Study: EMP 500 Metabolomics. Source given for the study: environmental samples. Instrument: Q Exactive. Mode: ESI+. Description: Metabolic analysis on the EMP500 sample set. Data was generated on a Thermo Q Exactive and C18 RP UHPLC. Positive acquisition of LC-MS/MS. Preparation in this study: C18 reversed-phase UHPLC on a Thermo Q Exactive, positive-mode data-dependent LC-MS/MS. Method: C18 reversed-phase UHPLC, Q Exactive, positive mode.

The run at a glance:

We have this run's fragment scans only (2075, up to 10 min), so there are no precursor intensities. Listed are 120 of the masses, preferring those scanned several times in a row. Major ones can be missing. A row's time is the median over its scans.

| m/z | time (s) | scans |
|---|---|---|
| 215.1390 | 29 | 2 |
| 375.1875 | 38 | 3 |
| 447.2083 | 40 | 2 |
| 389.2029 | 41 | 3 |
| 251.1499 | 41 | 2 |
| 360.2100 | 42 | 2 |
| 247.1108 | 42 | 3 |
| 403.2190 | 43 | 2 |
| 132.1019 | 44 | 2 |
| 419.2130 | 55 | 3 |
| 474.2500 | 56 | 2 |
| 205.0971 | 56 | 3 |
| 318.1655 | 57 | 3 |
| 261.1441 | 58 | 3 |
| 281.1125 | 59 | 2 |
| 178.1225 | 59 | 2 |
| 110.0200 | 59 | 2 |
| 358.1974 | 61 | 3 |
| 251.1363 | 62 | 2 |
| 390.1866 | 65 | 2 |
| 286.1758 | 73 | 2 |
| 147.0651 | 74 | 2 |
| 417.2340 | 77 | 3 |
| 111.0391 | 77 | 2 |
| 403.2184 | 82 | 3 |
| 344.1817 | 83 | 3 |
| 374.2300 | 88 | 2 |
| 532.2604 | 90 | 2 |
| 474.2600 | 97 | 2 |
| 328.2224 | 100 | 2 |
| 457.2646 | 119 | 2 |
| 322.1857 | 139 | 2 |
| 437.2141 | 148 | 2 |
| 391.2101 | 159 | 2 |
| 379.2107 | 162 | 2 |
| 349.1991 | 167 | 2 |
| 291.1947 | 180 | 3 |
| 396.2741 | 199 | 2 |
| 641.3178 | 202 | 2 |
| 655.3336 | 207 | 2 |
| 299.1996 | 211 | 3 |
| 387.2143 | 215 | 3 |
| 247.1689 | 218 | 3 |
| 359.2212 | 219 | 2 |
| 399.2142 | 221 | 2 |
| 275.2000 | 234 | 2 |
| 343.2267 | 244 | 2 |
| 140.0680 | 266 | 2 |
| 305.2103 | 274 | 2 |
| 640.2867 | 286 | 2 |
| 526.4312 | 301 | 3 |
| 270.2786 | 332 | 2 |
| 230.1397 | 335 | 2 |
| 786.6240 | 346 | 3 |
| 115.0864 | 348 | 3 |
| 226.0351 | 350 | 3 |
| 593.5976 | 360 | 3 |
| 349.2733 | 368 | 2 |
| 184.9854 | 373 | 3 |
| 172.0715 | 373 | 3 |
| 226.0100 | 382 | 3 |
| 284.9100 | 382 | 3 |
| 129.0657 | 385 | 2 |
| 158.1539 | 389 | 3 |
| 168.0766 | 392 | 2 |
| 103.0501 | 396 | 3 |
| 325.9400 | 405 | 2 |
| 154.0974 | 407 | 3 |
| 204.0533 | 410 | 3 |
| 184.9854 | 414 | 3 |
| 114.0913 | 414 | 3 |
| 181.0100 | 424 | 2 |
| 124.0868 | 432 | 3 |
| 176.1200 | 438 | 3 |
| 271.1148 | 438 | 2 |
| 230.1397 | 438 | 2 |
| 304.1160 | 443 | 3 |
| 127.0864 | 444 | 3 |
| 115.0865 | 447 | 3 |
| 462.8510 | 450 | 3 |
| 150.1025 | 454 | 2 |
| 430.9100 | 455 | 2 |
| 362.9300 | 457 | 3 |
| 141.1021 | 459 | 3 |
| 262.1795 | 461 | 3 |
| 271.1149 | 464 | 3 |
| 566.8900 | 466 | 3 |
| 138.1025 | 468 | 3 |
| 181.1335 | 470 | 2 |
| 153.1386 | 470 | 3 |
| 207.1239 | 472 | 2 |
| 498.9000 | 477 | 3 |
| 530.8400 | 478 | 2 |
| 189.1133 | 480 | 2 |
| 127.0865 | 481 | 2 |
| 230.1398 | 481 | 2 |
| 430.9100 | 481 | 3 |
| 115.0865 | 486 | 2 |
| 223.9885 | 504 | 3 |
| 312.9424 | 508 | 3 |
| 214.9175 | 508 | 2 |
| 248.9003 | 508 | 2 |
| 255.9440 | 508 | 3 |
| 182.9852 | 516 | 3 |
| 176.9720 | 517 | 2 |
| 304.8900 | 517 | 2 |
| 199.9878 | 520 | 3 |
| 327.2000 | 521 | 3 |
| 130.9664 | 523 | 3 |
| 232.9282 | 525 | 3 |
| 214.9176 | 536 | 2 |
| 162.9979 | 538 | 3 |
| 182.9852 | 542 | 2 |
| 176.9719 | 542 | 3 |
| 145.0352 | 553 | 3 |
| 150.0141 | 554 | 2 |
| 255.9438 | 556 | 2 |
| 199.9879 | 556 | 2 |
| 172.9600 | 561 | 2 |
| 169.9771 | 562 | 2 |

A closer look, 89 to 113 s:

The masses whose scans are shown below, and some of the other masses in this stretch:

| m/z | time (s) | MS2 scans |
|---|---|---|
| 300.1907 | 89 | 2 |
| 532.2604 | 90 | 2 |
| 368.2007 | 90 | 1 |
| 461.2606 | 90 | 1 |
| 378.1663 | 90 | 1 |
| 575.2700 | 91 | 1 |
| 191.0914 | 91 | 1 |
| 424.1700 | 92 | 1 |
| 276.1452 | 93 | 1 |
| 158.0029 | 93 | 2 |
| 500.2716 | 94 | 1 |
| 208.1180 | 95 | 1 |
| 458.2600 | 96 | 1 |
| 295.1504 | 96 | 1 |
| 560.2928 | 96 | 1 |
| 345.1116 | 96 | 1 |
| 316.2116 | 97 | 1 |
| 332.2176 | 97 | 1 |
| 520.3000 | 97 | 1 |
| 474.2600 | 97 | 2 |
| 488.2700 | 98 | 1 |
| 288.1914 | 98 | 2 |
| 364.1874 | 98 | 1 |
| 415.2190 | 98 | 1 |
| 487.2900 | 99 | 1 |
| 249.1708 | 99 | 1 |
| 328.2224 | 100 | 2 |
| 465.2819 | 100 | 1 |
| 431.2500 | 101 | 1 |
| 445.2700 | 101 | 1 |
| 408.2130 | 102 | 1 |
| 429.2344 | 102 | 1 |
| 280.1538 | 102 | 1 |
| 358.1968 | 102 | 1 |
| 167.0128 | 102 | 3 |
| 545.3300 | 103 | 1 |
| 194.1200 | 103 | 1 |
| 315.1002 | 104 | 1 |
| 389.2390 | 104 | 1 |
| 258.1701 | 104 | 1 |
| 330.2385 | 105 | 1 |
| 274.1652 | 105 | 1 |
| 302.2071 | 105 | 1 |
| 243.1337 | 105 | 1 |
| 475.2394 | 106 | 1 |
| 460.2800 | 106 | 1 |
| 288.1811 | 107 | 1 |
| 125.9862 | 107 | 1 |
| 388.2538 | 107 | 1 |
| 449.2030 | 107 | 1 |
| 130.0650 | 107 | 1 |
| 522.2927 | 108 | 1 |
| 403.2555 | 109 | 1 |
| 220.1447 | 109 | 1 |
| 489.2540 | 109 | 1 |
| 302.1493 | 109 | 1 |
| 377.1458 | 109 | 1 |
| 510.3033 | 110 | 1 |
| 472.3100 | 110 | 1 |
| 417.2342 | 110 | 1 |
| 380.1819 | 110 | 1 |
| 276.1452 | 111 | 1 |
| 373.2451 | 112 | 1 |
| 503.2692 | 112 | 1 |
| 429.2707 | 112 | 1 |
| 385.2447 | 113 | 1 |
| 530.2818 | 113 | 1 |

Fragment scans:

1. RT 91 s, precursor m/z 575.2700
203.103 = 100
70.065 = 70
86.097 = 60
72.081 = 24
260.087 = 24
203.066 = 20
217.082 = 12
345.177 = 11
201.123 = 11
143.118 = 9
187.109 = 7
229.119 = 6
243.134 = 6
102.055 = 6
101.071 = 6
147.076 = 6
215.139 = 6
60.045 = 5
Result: Small ions: 147.076 C5H11N2O3+, 102.055 C4H8NO2+, 101.071 C4H9N2O+, 86.097 C5H12N+, 72.081 C4H10N+, 70.065 C4H8N+. Often a marker: 86.097 (leucine or isoleucine immonium), 70.065 (proline immonium); isomers are possible. No formula scored well. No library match.

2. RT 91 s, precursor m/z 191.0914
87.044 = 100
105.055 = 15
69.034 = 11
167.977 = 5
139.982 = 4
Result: Ion C8H15O5+, likely [M+H]+ of C8H14O5; structure open. Estimated probability 0.96.
Possible structures for C8H14O5 [M+H]+ (probability):
CC(O)CC(=O)OC(C)CC(=O)O (0.20)
something else (0.80)
Peak assignments:
m/z 69.034 C4H5O+ loss of C4H10O4
m/z 87.044 C4H7O2+ loss of C4H8O3
m/z 105.055 C4H9O3+ loss of C4H6O2

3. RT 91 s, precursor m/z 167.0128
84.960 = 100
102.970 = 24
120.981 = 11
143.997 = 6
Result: Likely inorganic or metal-containing ion. Estimated probability 0.80.

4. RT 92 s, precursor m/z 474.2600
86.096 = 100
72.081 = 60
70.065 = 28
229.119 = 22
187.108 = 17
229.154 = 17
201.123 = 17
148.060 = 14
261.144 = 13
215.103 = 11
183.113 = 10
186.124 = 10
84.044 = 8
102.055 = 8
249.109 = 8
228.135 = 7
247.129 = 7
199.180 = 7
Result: Small ions: 102.055 C4H8NO2+, 86.096 C5H12N+, 84.044 C4H6NO+, 72.081 C4H10N+, 70.065 C4H8N+. Often a marker: 86.096 (leucine or isoleucine immonium), 70.065 (proline immonium); isomers are possible. Tentative formulas, best first: C25H36N3O6+, score 0.09. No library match.

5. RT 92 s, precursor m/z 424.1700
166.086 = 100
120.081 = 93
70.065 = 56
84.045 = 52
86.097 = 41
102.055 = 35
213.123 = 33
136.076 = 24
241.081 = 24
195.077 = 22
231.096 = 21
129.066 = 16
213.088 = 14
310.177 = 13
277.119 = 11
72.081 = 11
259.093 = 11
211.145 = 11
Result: [M+H]+ of C19H25N3O8; a weak lead is Glu-Glu-Phe, NC(CCC(=O)O)C(=O)NC(CCC(=O)O)C(=O)NC(Cc1ccccc1)C(=O)O or something close to it. Estimated probability 0.64. Class: Polypeptides.
Peak assignments:
m/z 70.065 C4H8N+
m/z 72.081 C4H10N+
m/z 84.045 C4H6NO+
m/z 86.097 C5H12N+
m/z 102.055 C4H8NO2+
m/z 120.081 C8H10N+
m/z 129.066 C5H9N2O2+
m/z 136.076 C8H10NO+
m/z 166.086 C9H12NO2+
m/z 195.077 C9H11N2O3+
m/z 211.145 C11H19N2O2+
m/z 213.088 C9H13N2O4+
m/z 213.123 C10H17N2O3+
m/z 241.081 C10H13N2O5+ loss of C9H13NO3
m/z 259.093 C10H15N2O6+ loss of C9H11NO2
m/z 277.119 C14H17N2O4+ loss of C5H9NO4
m/z 310.177 C15H24N3O4+ loss of C4H2O4

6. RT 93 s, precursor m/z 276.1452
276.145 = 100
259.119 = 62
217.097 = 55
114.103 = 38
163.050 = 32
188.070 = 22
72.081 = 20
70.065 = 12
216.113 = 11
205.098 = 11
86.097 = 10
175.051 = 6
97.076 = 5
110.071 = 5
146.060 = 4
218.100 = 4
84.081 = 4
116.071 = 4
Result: Ion C13H18N5O2+, likely [M+H]+ of C13H17N5O2; structure open. Estimated probability 0.91.
Peak assignments:
m/z 70.065 C4H8N+
m/z 72.081 C4H10N+
m/z 84.081 C5H10N+ loss of C8H8N4O2
m/z 86.097 C5H12N+ loss of C8H6N4O2
m/z 97.076 C5H9N2+ loss of C8H9N3O2
m/z 110.071 C5H8N3+ loss of C8H10N2O2
m/z 114.103 C5H12N3+ loss of C8H6N2O2
m/z 116.071 C5H10NO2+ loss of C8H8N4
m/z 146.060 C9H8NO+ loss of C4H10N4O
m/z 163.050 C8H7N2O2+ loss of C5H11N3
m/z 175.051 C9H7N2O2+ loss of C4H11N3
m/z 188.070 C11H10NO2+ loss of C2H8N4
m/z 205.098 C11H13N2O2+ loss of C2H5N3
m/z 216.113 C12H14N3O+ loss of CH4N2O
m/z 217.097 C12H13N2O2+ loss of CH5N3
m/z 259.119 C13H15N4O2+ loss of NH3
m/z 276.145 C13H18N5O2+ (precursor)

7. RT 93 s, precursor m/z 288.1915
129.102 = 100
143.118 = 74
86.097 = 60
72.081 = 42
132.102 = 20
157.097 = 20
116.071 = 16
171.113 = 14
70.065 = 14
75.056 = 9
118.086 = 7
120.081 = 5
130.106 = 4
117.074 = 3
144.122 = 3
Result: Ion C13H26N3O4+, likely [M+H]+ of C13H25N3O4; structure open. Estimated probability 0.99.
Possible structures for C13H25N3O4 [M+H]+ (probability):
Gly-Ile-Val, CCC(C)C(NC(=O)CN)C(=O)NC(C(=O)O)C(C)C (0.07)
Gly-Val-Ile, CCC(C)C(NC(=O)C(NC(=O)CN)C(C)C)C(=O)O (0.06)
something else (0.87)
Peak assignments:
m/z 70.065 C4H8N+
m/z 72.081 C4H10N+
m/z 75.056 C2H7N2O+
m/z 86.097 C5H12N+
m/z 116.071 C5H10NO2+ loss of C8H16N2O2
m/z 118.086 C5H12NO2+ loss of C8H14N2O2
m/z 120.081 C8H10N+
m/z 129.102 C6H13N2O+ loss of C7H13NO3
m/z 132.102 C6H14NO2+ loss of C7H12N2O2
m/z 143.118 C7H15N2O+ loss of C6H11NO3
m/z 157.097 C7H13N2O2+ loss of C6H13NO2
m/z 171.113 C8H15N2O2+ loss of C5H11NO2

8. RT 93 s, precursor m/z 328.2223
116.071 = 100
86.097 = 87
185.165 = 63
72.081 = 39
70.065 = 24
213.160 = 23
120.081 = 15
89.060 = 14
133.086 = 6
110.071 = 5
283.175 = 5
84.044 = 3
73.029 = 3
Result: Ion C16H30N3O4+, likely [M+H]+ of C16H29N3O4; structure open. Estimated probability 0.98. Class: Carboxylic acids and derivatives.
Possible structures for C16H29N3O4 [M+H]+ (probability):
Ile-Val-Pro, CCC(C)C(N)C(=O)NC(C(=O)N1CCCC1C(=O)O)C(C)C (0.10)
Val-Ile-Pro, CCC(C)C(NC(=O)C(N)C(C)C)C(=O)N1CCCC1C(=O)O (0.08)
Leu-Val-Pro, CC(C)CC(N)C(=O)NC(C(=O)N1CCCC1C(=O)O)C(C)C (0.06)
Val-Leu-Pro, CC(C)CC(NC(=O)C(N)C(C)C)C(=O)N1CCCC1C(=O)O (0.04)
something else (0.72)
Peak assignments:
m/z 70.065 C4H8N+
m/z 72.081 C4H10N+
m/z 86.097 C5H12N+
m/z 110.071 C5H8N3+
m/z 116.071 C5H10NO2+
m/z 120.081 C8H10N+
m/z 185.165 C10H21N2O+ loss of C6H9NO3
m/z 213.160 C11H21N2O2+ loss of C5H9NO2

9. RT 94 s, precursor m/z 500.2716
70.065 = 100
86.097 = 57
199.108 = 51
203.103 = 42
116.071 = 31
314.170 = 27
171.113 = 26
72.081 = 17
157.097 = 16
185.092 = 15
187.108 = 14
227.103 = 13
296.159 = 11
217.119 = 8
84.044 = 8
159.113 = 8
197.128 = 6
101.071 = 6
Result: Best ion formula, uncertain: C22H38N5O8+. Estimated probability 0.57.
Possible structures for C22H37N5O8 [M+H]+ (probability):
CC(C)CC(N)C(=O)N1CCCC1C(=O)NC(CO)C(=O)NC(CO)C(=O)N1CCCC1C(=O)O (0.07)
CC(C)C(NC(=O)C(N)CO)C(=O)N1CCCC1C(=O)NC(C(=O)N1CCCC1C(=O)O)C(C)O (in silico) (0.05)
CC(C)CC(N)C(=O)N1CCCC1C(=O)NC(CCC(=O)O)C(=O)NC(C(=O)NCC=O)C(C)O (0.03)
something else (0.85)
Peak assignments:
m/z 70.065 C4H8N+
m/z 72.081 C4H10N+
m/z 84.044 C4H6NO+
m/z 86.097 C5H12N+
m/z 101.071 C4H9N2O+
m/z 116.071 C5H10NO2+
m/z 157.097 C7H13N2O2+
m/z 159.113 C7H15N2O2+
m/z 171.113 C8H15N2O2+
m/z 185.092 C8H13N2O3+
m/z 187.108 C8H15N2O3+
m/z 197.128 C10H17N2O2+
m/z 199.108 C9H15N2O3+
m/z 203.103 C8H15N2O4+
m/z 217.119 C9H17N2O4+
m/z 227.103 C10H15N2O4+
m/z 296.159 C14H22N3O4+
m/z 314.170 C14H24N3O5+ loss of C8H14N2O3

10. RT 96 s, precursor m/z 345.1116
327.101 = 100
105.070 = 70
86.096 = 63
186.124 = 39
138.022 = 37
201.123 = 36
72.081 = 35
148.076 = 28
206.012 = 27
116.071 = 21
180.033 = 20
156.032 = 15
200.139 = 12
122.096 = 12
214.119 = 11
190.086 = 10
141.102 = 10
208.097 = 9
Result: Mass differences fit H2O to 327.101. Small ions: 122.096 C8H12N+, 116.071 C5H10NO2+, 105.070 C8H9+, 86.096 C5H12N+, 72.081 C4H10N+. Often a marker: 86.096 (leucine or isoleucine immonium); isomers are possible. Tentative formulas, best first: C14H21N2O6S+, score 0.11. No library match.

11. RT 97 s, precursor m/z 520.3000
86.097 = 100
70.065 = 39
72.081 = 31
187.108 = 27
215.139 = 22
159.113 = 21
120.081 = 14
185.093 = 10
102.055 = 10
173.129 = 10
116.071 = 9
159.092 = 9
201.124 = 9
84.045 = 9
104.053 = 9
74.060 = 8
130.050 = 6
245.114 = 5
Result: Small ions: 159.092 C10H11N2+, 130.050 C5H8NO3+, 120.081 C8H10N+, 116.071 C5H10NO2+, 102.055 C4H8NO2+, 86.097 C5H12N+, 84.045 C4H6NO+, 74.060 C3H8NO+, 72.081 C4H10N+, 70.065 C4H8N+. Often a marker: 86.097 (leucine or isoleucine immonium), 70.065 (proline immonium); isomers are possible. Tentative formulas, best first: C27H42N3O7+, score 0.18. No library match.

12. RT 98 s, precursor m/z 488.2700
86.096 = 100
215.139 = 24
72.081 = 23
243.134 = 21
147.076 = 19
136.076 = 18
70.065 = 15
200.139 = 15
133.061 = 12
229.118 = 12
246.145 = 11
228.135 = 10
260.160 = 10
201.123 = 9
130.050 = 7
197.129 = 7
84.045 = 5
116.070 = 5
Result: The ion is C21H38N5O8+. Estimated probability 0.97.
Peak assignments:
m/z 70.065 C4H8N+
m/z 72.081 C4H10N+
m/z 84.045 C4H6NO+
m/z 86.096 C5H12N+
m/z 116.070 C5H10NO2+
m/z 130.050 C5H8NO3+
m/z 133.061 C4H9N2O3+
m/z 136.076 C8H10NO+
m/z 147.076 C5H11N2O3+
m/z 197.129 C10H17N2O2+
m/z 200.139 C9H18N3O2+
m/z 201.123 C9H17N2O3+
m/z 215.139 C10H19N2O3+
m/z 228.135 C10H18N3O3+
m/z 229.118 C10H17N2O4+
m/z 243.134 C11H19N2O4+
m/z 246.145 C10H20N3O4+
m/z 260.160 C11H22N3O4+

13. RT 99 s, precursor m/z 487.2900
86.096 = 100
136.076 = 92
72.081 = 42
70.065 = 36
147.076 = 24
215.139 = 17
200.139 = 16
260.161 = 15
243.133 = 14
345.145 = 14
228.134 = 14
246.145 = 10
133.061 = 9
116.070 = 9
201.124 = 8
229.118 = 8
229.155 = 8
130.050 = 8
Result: Best ion formula, uncertain: C26H39N4O5+. This ion alone may not settle the call. Estimated probability 0.63.
Peak assignments:
m/z 70.065 C4H8N+
m/z 72.081 C4H10N+
m/z 86.096 C5H12N+
m/z 116.070 C5H10NO2+
m/z 130.050 C5H8NO3+
m/z 133.061 C4H9N2O3+
m/z 136.076 C8H10NO+
m/z 147.076 C5H11N2O3+
m/z 200.139 C9H18N3O2+
m/z 201.124 C9H17N2O3+
m/z 215.139 C10H19N2O3+
m/z 228.134 C10H18N3O3+
m/z 229.118 C10H17N2O4+
m/z 229.155 C11H21N2O3+
m/z 243.133 C11H19N2O4+
m/z 246.145 C10H20N3O4+
m/z 260.161 C11H22N3O4+
m/z 345.145 C18H21N2O5+ loss of C8H18N2

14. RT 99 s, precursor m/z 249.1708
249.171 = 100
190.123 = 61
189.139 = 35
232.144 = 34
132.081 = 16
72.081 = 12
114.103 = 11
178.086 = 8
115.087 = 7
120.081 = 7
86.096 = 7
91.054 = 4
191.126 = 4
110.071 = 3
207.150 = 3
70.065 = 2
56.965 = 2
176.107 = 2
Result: Ion C13H21N4O+, likely [M+H]+ of C13H20N4O; structure open. Estimated probability 0.97. Class: Benzene and substituted derivatives.
Possible structures for C13H20N4O [M+H]+ (probability):
N-[4-(diaminomethylideneamino)butyl]-2-phenylacetamide, NC(N)=NCCCCNC(=O)Cc1ccccc1 (0.41)
Cc1ccc(C(=O)NCCCCNC(=N)N)cc1 (0.04)
something else (0.55)
Peak assignments:
m/z 72.081 C4H10N+ loss of C9H11N3O
m/z 86.096 C5H12N+ loss of C8H9N3O
m/z 91.054 C7H7+ loss of C6H14N4O
m/z 110.071 C5H8N3+ loss of C8H13NO
m/z 114.103 C5H12N3+ loss of C8H9NO
m/z 115.087 C5H11N2O+ loss of C8H10N2
m/z 120.081 C8H10N+ loss of C5H11N3O
m/z 132.081 C9H10N+ loss of C4H11N3O
m/z 189.139 C12H17N2+ loss of CH4N2O
m/z 190.123 C12H16NO+ loss of CH5N3
m/z 207.150 C12H19N2O+ loss of CH2N2
m/z 232.144 C13H18N3O+ loss of NH3
m/z 249.171 C13H21N4O+ (precursor)

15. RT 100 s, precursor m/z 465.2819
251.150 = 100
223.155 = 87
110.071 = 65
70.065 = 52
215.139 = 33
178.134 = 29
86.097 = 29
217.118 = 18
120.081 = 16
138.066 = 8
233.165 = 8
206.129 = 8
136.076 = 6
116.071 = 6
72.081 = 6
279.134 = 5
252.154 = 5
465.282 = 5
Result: Ion C22H37N6O5+, likely [M+H]+ of C22H36N6O5; structure open. Estimated probability 0.95. Class: Polypeptides.
Possible structures for C22H36N6O5 [M+H]+ (probability):
CC(C)CC(N)C(=O)NC(Cc1cnc[nH]1)C(=O)N1CCCC1C(=O)NC(C(=O)O)C(C)C (in silico) (0.12)
CCC(C)C(N)C(=O)NC(Cc1cnc[nH]1)C(=O)N1CCCC1C(=O)NC(C(=O)O)C(C)C (in silico) (0.05)
something else (0.83)
Peak assignments:
m/z 70.065 C4H8N+
m/z 72.081 C4H10N+
m/z 86.097 C5H12N+
m/z 110.071 C5H8N3+
m/z 116.071 C5H10NO2+
m/z 120.081 C8H10N+
m/z 136.076 C8H10NO+
m/z 138.066 C6H8N3O+
m/z 178.134 C10H16N3+
m/z 206.129 C11H16N3O+
m/z 215.139 C10H19N2O3+
m/z 217.118 C9H17N2O4+
m/z 223.155 C11H19N4O+
m/z 233.165 C14H21N2O+
m/z 251.150 C12H19N4O2+
m/z 279.134 C14H19N2O4+ loss of C8H18N4O
m/z 465.282 C22H37N6O5+ (precursor)

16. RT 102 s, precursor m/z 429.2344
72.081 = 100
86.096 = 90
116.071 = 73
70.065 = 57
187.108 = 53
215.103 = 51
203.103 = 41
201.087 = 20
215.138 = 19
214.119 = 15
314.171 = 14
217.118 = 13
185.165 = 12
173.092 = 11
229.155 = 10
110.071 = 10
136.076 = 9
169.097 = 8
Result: Ion C19H33N4O7+, likely [M+H]+ of C19H32N4O7; structure open. Estimated probability 0.97.
Peak assignments:
m/z 70.065 C4H8N+
m/z 72.081 C4H10N+
m/z 86.096 C5H12N+
m/z 110.071 C5H8N3+
m/z 116.071 C5H10NO2+
m/z 136.076 C8H10NO+
m/z 169.097 C8H13N2O2+
m/z 173.092 C7H13N2O3+
m/z 185.165 C10H21N2O+
m/z 187.108 C8H15N2O3+
m/z 201.087 C8H13N2O4+
m/z 203.103 C8H15N2O4+
m/z 214.119 C9H16N3O3+
m/z 215.103 C9H15N2O4+
m/z 215.138 C10H19N2O3+
m/z 217.118 C9H17N2O4+
m/z 229.155 C11H21N2O3+
m/z 314.171 C14H24N3O5+ loss of C5H9NO2

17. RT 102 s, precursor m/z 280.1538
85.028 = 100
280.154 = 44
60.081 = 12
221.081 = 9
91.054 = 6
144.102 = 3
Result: [M]+, C15H22NO4, C[N+](C)(C)CC(CC(=O)O)OC(=O)Cc1ccccc1, Phenylacetyl-carnitine [level 2].
Peak assignments:
m/z 60.081 C3H10N+ protonated trimethylamine
m/z 85.028 C4H5O2+ acylcarnitine marker
m/z 91.054 C7H7+ benzyl/tropylium
m/z 144.102 C7H14NO2+ loss of C8H8O2
m/z 221.081 C12H13O4+ loss of C3H9N
m/z 280.154 C15H22NO4+ (precursor)

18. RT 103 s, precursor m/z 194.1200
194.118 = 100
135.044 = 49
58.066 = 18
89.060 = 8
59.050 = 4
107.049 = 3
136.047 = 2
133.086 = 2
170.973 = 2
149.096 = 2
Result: Ion C11H16NO2+, likely [M+H]+ of C11H15NO2; structure open. Estimated probability 0.83.
Possible structures for C11H15NO2 [M+H]+ (probability):
Butyl 4-aminobenzoate, CCCCOC(=O)c1ccc(N)cc1 (0.20)
pentyl pyridine-4-carboxylate, CCCCCOC(=O)c1ccncc1 (0.04)
something else (0.76)
Peak assignments:
m/z 58.066 C3H8N+ loss of C8H8O2
m/z 59.050 C3H7O+ loss of C8H9NO
m/z 107.049 C7H7O+ loss of C4H9NO
m/z 135.044 C8H7O2+ loss of C3H9N
m/z 194.118 C11H16NO2+ (precursor)

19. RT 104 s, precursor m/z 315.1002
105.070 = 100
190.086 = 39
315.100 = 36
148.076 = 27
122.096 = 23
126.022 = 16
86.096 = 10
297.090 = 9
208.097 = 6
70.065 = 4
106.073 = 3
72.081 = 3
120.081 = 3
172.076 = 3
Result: Ion C13H19N2O5S+, likely [M+H]+ of C13H18N2O5S; structure open. Estimated probability 0.98.
Peak assignments:
m/z 70.065 C4H8N+
m/z 86.096 C5H12N+
m/z 105.070 C8H9+
m/z 122.096 C8H12N+ loss of C5H7NO5S
m/z 126.022 C2H8NO3S+ loss of C11H11NO2
m/z 148.076 C9H10NO+ loss of C4H9NO4S
m/z 190.086 C11H12NO2+ loss of C2H7NO3S
m/z 208.097 C11H14NO3+ loss of C2H5NO2S
m/z 297.090 C13H17N2O4S+ loss of H2O
m/z 315.100 C13H19N2O5S+ (precursor)

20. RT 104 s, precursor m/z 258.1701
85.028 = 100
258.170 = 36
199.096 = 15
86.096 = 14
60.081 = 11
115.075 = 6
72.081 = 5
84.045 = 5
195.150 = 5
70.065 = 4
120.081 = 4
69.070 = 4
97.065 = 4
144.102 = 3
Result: acylcarnitine; CAR 6:1; C13H23NO4; [M+H]+. The chain is known only by its carbons and double bonds.
Peak assignments:
m/z 60.081 C3H10N+ loss of C10H14O4
m/z 70.065 C4H8N+ loss of C9H16O4
m/z 72.081 C4H10N+ loss of C9H14O4
m/z 84.045 C4H6NO+ loss of C9H18O3
m/z 85.028 C4H5O2+ loss of C9H19NO2
m/z 86.096 C5H12N+ loss of C8H12O4
m/z 115.075 C6H11O2+ loss of C7H13NO2
m/z 120.081 C8H10N+
m/z 199.096 C10H15O4+ loss of C3H9N
m/z 258.170 C13H24NO4+ (precursor)

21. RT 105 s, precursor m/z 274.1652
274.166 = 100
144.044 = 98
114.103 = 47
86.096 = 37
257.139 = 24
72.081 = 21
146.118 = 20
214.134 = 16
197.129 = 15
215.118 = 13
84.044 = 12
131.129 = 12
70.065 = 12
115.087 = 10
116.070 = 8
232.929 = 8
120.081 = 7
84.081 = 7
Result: Ion C14H20N5O+, likely [M+H]+ of C14H19N5O; structure open. Estimated probability 0.96. Class: Indoles and derivatives.
Possible structures for C14H19N5O [M+H]+ (probability):
NC(N)=NCCCCNC(=O)c1c[nH]c2ccccc12 (0.45)
something else (0.55)
Peak assignments:
m/z 70.065 C4H8N+
m/z 72.081 C4H10N+
m/z 84.044 C4H6NO+ loss of C10H14N4
m/z 84.081 C5H10N+ loss of C9H10N4O
m/z 86.096 C5H12N+ loss of C9H8N4O
m/z 114.103 C5H12N3+ loss of C9H8N2O
m/z 115.087 C5H11N2O+ loss of C9H9N3
m/z 120.081 C8H10N+ loss of C6H10N4O
m/z 131.129 C5H15N4+ loss of C9H5NO
m/z 144.044 C9H6NO+ loss of C5H14N4
m/z 214.134 C13H16N3+ loss of CH4N2O
m/z 215.118 C13H15N2O+ loss of CH5N3
m/z 257.139 C14H17N4O+ loss of NH3
m/z 274.166 C14H20N5O+ (precursor)

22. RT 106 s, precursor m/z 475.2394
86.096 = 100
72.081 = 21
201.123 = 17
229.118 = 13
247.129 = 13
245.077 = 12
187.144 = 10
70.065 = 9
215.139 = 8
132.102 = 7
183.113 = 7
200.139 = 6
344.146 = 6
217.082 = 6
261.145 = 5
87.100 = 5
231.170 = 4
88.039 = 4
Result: Ion C20H35N4O9+, likely [M+H]+ of C20H34N4O9; structure open. Estimated probability 0.94. Class: Polypeptides.
Peak assignments:
m/z 70.065 C4H8N+
m/z 72.081 C4H10N+
m/z 86.096 C5H12N+
m/z 132.102 C6H14NO2+
m/z 183.113 C9H15N2O2+
m/z 187.144 C9H19N2O2+
m/z 200.139 C9H18N3O2+
m/z 201.123 C9H17N2O3+
m/z 215.139 C10H19N2O3+
m/z 217.082 C8H13N2O5+
m/z 229.118 C10H17N2O4+
m/z 245.077 C9H13N2O6+
m/z 247.129 C10H19N2O5+
m/z 261.145 C11H21N2O5+
m/z 344.146 C14H22N3O7+ loss of C6H13NO2

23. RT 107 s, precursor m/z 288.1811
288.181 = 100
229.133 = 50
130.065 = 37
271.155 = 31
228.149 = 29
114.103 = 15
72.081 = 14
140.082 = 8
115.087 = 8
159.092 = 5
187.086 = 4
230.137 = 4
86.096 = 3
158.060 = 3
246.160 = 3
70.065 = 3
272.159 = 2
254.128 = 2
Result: Ion C15H22N5O+, likely [M+H]+ of C15H21N5O; structure open. Estimated probability 0.98. Class: Indoles and derivatives.
Possible structures for C15H21N5O [M+H]+ (probability):
NC(N)=NCCCCNC(=O)Cc1c[nH]c2ccccc12 (0.48)
something else (0.52)
Peak assignments:
m/z 70.065 C4H8N+
m/z 72.081 C4H10N+
m/z 86.096 C5H12N+
m/z 114.103 C5H12N3+ loss of C10H10N2O
m/z 115.087 C5H11N2O+ loss of C10H11N3
m/z 130.065 C9H8N+ loss of C6H14N4O
m/z 140.082 C6H10N3O+ loss of C9H12N2
m/z 158.060 C10H8NO+ loss of C5H14N4
m/z 159.092 C10H11N2+ loss of C5H11N3O
m/z 187.086 C11H11N2O+ loss of C4H11N3
m/z 228.149 C14H18N3+ loss of CH4N2O
m/z 229.133 C14H17N2O+ loss of CH5N3
m/z 246.160 C14H20N3O+ loss of CH2N2
m/z 271.155 C15H19N4O+ loss of NH3
m/z 288.181 C15H22N5O+ (precursor)

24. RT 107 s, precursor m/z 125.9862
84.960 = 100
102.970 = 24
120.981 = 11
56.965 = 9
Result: Reads as calcium adduct ion (CaC3H4NO2+). Estimated probability 0.65.

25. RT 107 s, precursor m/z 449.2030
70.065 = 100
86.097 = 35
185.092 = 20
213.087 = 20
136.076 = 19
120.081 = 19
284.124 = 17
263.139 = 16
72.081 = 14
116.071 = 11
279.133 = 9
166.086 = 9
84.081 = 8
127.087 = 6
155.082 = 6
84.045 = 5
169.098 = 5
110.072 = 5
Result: Ion C21H29N4O7+, likely [M+H]+ of C21H28N4O7; structure open. Estimated probability 0.99. Class: Polypeptides.
Possible structures for C21H28N4O7 [M+H]+ (probability):
CC(NC(=O)C1CCCN1C(=O)C(N)CC(=O)O)C(=O)NC(Cc1ccccc1)C(=O)O (in silico) (0.18)
something else (0.82)
Peak assignments:
m/z 70.065 C4H8N+
m/z 72.081 C4H10N+
m/z 84.045 C4H6NO+
m/z 84.081 C5H10N+
m/z 86.097 C5H12N+
m/z 110.072 C5H8N3+
m/z 116.071 C5H10NO2+
m/z 120.081 C8H10N+
m/z 127.087 C6H11N2O+
m/z 136.076 C8H10NO+
m/z 155.082 C7H11N2O2+
m/z 166.086 C9H12NO2+
m/z 169.098 C8H13N2O2+
m/z 185.092 C8H13N2O3+
m/z 213.087 C9H13N2O4+
m/z 263.139 C14H19N2O3+ loss of C7H10N2O4
m/z 279.133 C14H19N2O4+ loss of C7H10N2O3
m/z 284.124 C12H18N3O5+ loss of C9H11NO2

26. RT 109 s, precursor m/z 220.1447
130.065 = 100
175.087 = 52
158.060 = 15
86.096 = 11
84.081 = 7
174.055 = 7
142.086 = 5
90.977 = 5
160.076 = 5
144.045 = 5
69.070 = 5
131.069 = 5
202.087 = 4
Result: The ion is C12H18N3O+. Estimated probability 0.96.
Peak assignments:
m/z 69.070 C5H9+ loss of C7H9N3O
m/z 84.081 C5H10N+ loss of C7H8N2O
m/z 86.096 C5H12N+ loss of C7H6N2O
m/z 130.065 C9H8N+ loss of C3H10N2O
m/z 160.076 C10H10NO+ loss of C2H8N2
m/z 175.087 C10H11N2O+ loss of C2H7N

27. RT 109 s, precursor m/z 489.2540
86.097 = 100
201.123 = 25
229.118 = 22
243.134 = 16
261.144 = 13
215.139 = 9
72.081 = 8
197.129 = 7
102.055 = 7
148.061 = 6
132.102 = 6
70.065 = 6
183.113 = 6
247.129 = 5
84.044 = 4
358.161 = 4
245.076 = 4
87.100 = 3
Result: Ion C21H37N4O9+, likely [M+H]+ of C21H36N4O9; structure open. Estimated probability 0.97. Class: Polypeptides.
Peak assignments:
m/z 70.065 C4H8N+
m/z 72.081 C4H10N+
m/z 84.044 C4H6NO+
m/z 86.097 C5H12N+
m/z 102.055 C4H8NO2+
m/z 132.102 C6H14NO2+
m/z 148.061 C5H10NO4+
m/z 183.113 C9H15N2O2+
m/z 197.129 C10H17N2O2+
m/z 201.123 C9H17N2O3+
m/z 215.139 C10H19N2O3+
m/z 229.118 C10H17N2O4+
m/z 243.134 C11H19N2O4+
m/z 245.076 C9H13N2O6+
m/z 247.129 C10H19N2O5+
m/z 261.144 C11H21N2O5+
m/z 358.161 C15H24N3O7+ loss of C6H13NO2

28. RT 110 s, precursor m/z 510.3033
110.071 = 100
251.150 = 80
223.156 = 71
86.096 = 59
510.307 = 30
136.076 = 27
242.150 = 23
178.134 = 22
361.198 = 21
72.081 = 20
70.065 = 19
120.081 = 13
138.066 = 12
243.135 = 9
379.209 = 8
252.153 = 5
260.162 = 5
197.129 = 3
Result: Ion C23H40N7O6+, likely [M+H]+ of C23H39N7O6; structure open. Estimated probability 0.75.
Peak assignments:
m/z 70.065 C4H8N+
m/z 72.081 C4H10N+
m/z 86.096 C5H12N+
m/z 110.071 C5H8N3+
m/z 120.081 C8H10N+
m/z 136.076 C8H10NO+
m/z 138.066 C6H8N3O+
m/z 178.134 C10H16N3+
m/z 223.156 C11H19N4O+
m/z 242.150 C11H20N3O3+
m/z 361.198 C17H25N6O3+ loss of C6H15NO3
m/z 379.209 C17H27N6O4+ loss of C6H13NO2
m/z 510.307 C23H40N7O6+ (precursor)

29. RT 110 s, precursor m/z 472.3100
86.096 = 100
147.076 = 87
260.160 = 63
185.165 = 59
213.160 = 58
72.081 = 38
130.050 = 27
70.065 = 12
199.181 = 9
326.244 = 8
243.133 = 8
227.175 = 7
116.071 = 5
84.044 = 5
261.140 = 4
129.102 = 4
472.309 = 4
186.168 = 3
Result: Ion C22H42N5O6+, likely [M+H]+ of C22H41N5O6; structure open. Estimated probability 0.98.
Peak assignments:
m/z 70.065 C4H8N+
m/z 72.081 C4H10N+
m/z 84.044 C4H6NO+
m/z 86.096 C5H12N+
m/z 116.071 C5H10NO2+
m/z 130.050 C5H8NO3+
m/z 147.076 C5H11N2O3+
m/z 185.165 C10H21N2O+
m/z 199.181 C11H23N2O+
m/z 213.160 C11H21N2O2+
m/z 227.175 C12H23N2O2+
m/z 243.133 C11H19N2O4+
m/z 260.160 C11H22N3O4+
m/z 326.244 C17H32N3O3+ loss of C5H10N2O3
m/z 472.309 C22H42N5O6+ (precursor)

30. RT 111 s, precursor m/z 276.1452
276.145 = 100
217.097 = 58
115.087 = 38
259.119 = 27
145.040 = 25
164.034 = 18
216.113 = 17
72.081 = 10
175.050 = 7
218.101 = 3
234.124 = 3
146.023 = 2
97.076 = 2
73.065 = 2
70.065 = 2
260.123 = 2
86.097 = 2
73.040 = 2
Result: The ion is C12H22NO6+. Possibly formed in the source. Much of the strong signal is not assigned to this ion.

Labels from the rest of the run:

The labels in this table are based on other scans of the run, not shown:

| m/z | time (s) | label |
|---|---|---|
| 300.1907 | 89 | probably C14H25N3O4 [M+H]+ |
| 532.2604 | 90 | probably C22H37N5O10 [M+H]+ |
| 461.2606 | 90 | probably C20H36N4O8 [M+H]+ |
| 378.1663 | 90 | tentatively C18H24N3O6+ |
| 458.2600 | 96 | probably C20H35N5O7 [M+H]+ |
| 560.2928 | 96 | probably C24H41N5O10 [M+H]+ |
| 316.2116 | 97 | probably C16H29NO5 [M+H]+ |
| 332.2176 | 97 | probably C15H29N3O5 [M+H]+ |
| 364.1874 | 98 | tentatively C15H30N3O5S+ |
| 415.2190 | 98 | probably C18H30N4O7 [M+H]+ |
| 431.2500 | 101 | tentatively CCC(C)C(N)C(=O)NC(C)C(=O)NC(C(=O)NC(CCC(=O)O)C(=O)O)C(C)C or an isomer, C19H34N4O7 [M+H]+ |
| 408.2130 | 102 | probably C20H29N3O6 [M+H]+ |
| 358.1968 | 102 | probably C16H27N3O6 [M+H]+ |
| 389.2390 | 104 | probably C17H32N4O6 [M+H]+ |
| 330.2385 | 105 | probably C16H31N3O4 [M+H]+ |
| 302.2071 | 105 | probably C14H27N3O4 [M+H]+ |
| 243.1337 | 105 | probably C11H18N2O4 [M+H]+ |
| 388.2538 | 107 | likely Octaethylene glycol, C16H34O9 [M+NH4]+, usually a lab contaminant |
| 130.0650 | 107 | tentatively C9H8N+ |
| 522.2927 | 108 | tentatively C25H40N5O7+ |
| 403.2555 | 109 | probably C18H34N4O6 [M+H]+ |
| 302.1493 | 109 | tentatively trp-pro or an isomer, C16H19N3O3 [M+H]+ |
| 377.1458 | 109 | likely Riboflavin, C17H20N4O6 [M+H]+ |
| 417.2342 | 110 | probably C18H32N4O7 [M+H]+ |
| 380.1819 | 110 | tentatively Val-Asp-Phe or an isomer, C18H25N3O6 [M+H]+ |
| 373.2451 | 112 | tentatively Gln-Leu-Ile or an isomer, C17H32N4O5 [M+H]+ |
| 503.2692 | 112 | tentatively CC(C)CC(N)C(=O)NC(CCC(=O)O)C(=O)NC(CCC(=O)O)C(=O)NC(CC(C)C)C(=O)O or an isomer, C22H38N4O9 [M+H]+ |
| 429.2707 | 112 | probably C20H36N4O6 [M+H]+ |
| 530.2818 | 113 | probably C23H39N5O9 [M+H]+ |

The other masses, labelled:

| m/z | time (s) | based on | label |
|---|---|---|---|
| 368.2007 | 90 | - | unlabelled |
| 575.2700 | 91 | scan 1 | unlabelled |
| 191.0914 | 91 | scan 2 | probably C8H14O5 [M+H]+ |
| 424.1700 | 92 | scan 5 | tentatively Glu-Glu-Phe or an isomer, C19H25N3O8 [M+H]+ |
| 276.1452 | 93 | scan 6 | probably C13H17N5O2 [M+H]+ |
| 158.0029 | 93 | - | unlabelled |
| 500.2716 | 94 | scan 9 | tentatively C22H38N5O8+ |
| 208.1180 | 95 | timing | probably [M+NH4]+ of the molecule that gives 191.0914 (C8H14O5) |
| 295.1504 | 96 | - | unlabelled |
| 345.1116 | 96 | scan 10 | unlabelled |
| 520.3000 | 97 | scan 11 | unlabelled |
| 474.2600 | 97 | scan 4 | unlabelled |
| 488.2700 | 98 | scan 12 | C21H38N5O8+ |
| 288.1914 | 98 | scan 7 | probably C13H25N3O4 [M+H]+ |
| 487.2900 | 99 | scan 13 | tentatively C26H39N4O5+ |
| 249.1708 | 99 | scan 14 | probably C13H20N4O [M+H]+ |
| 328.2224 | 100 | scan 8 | probably C16H29N3O4 [M+H]+ |
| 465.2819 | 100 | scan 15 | probably C22H36N6O5 [M+H]+ |
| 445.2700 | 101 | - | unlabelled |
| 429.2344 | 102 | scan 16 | probably C19H32N4O7 [M+H]+ |
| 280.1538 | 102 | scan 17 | putatively Phenylacetyl-carnitine, C15H22NO4 [M]+ |
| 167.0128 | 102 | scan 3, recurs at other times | probably an inorganic or metal-containing ion (perhaps background, or a peak's tail) |
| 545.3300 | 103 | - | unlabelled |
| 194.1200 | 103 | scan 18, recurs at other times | probably C11H15NO2 [M+H]+ (perhaps background, or a peak's tail) |
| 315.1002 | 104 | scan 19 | probably C13H18N2O5S [M+H]+ |
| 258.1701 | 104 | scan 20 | CAR 6:1, C13H23NO4 [M+H]+ |
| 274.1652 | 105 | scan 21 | probably C14H19N5O [M+H]+ |
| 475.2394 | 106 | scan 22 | probably C20H34N4O9 [M+H]+ |
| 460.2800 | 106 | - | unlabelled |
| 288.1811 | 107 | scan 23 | probably C15H21N5O [M+H]+ |
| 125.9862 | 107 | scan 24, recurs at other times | probably a calcium adduct ion (perhaps background, or a peak's tail) |
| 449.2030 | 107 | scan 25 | probably C21H28N4O7 [M+H]+ |
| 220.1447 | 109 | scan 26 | C12H18N3O+ |
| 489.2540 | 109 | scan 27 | probably C21H36N4O9 [M+H]+ |
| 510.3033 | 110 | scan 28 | probably C23H39N7O6 [M+H]+ |
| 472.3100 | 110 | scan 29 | probably C22H41N5O6 [M+H]+ |
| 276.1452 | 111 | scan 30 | probably C12H22NO6+ (the spectrum may be mixed) |
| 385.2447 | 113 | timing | probably [M+H-H2O]+ of the molecule that gives 403.2555 (C18H34N4O6) |

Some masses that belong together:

- At 91 s, 2 masses probably come from one molecule, C8H14O5: 191.0914 [M+H]+ and 208.1180 [M+NH4]+.
- At 109 s, 2 masses probably come from one molecule, C18H34N4O6: 403.2555 [M+H]+ and 385.2447 [M+H-H2O]+.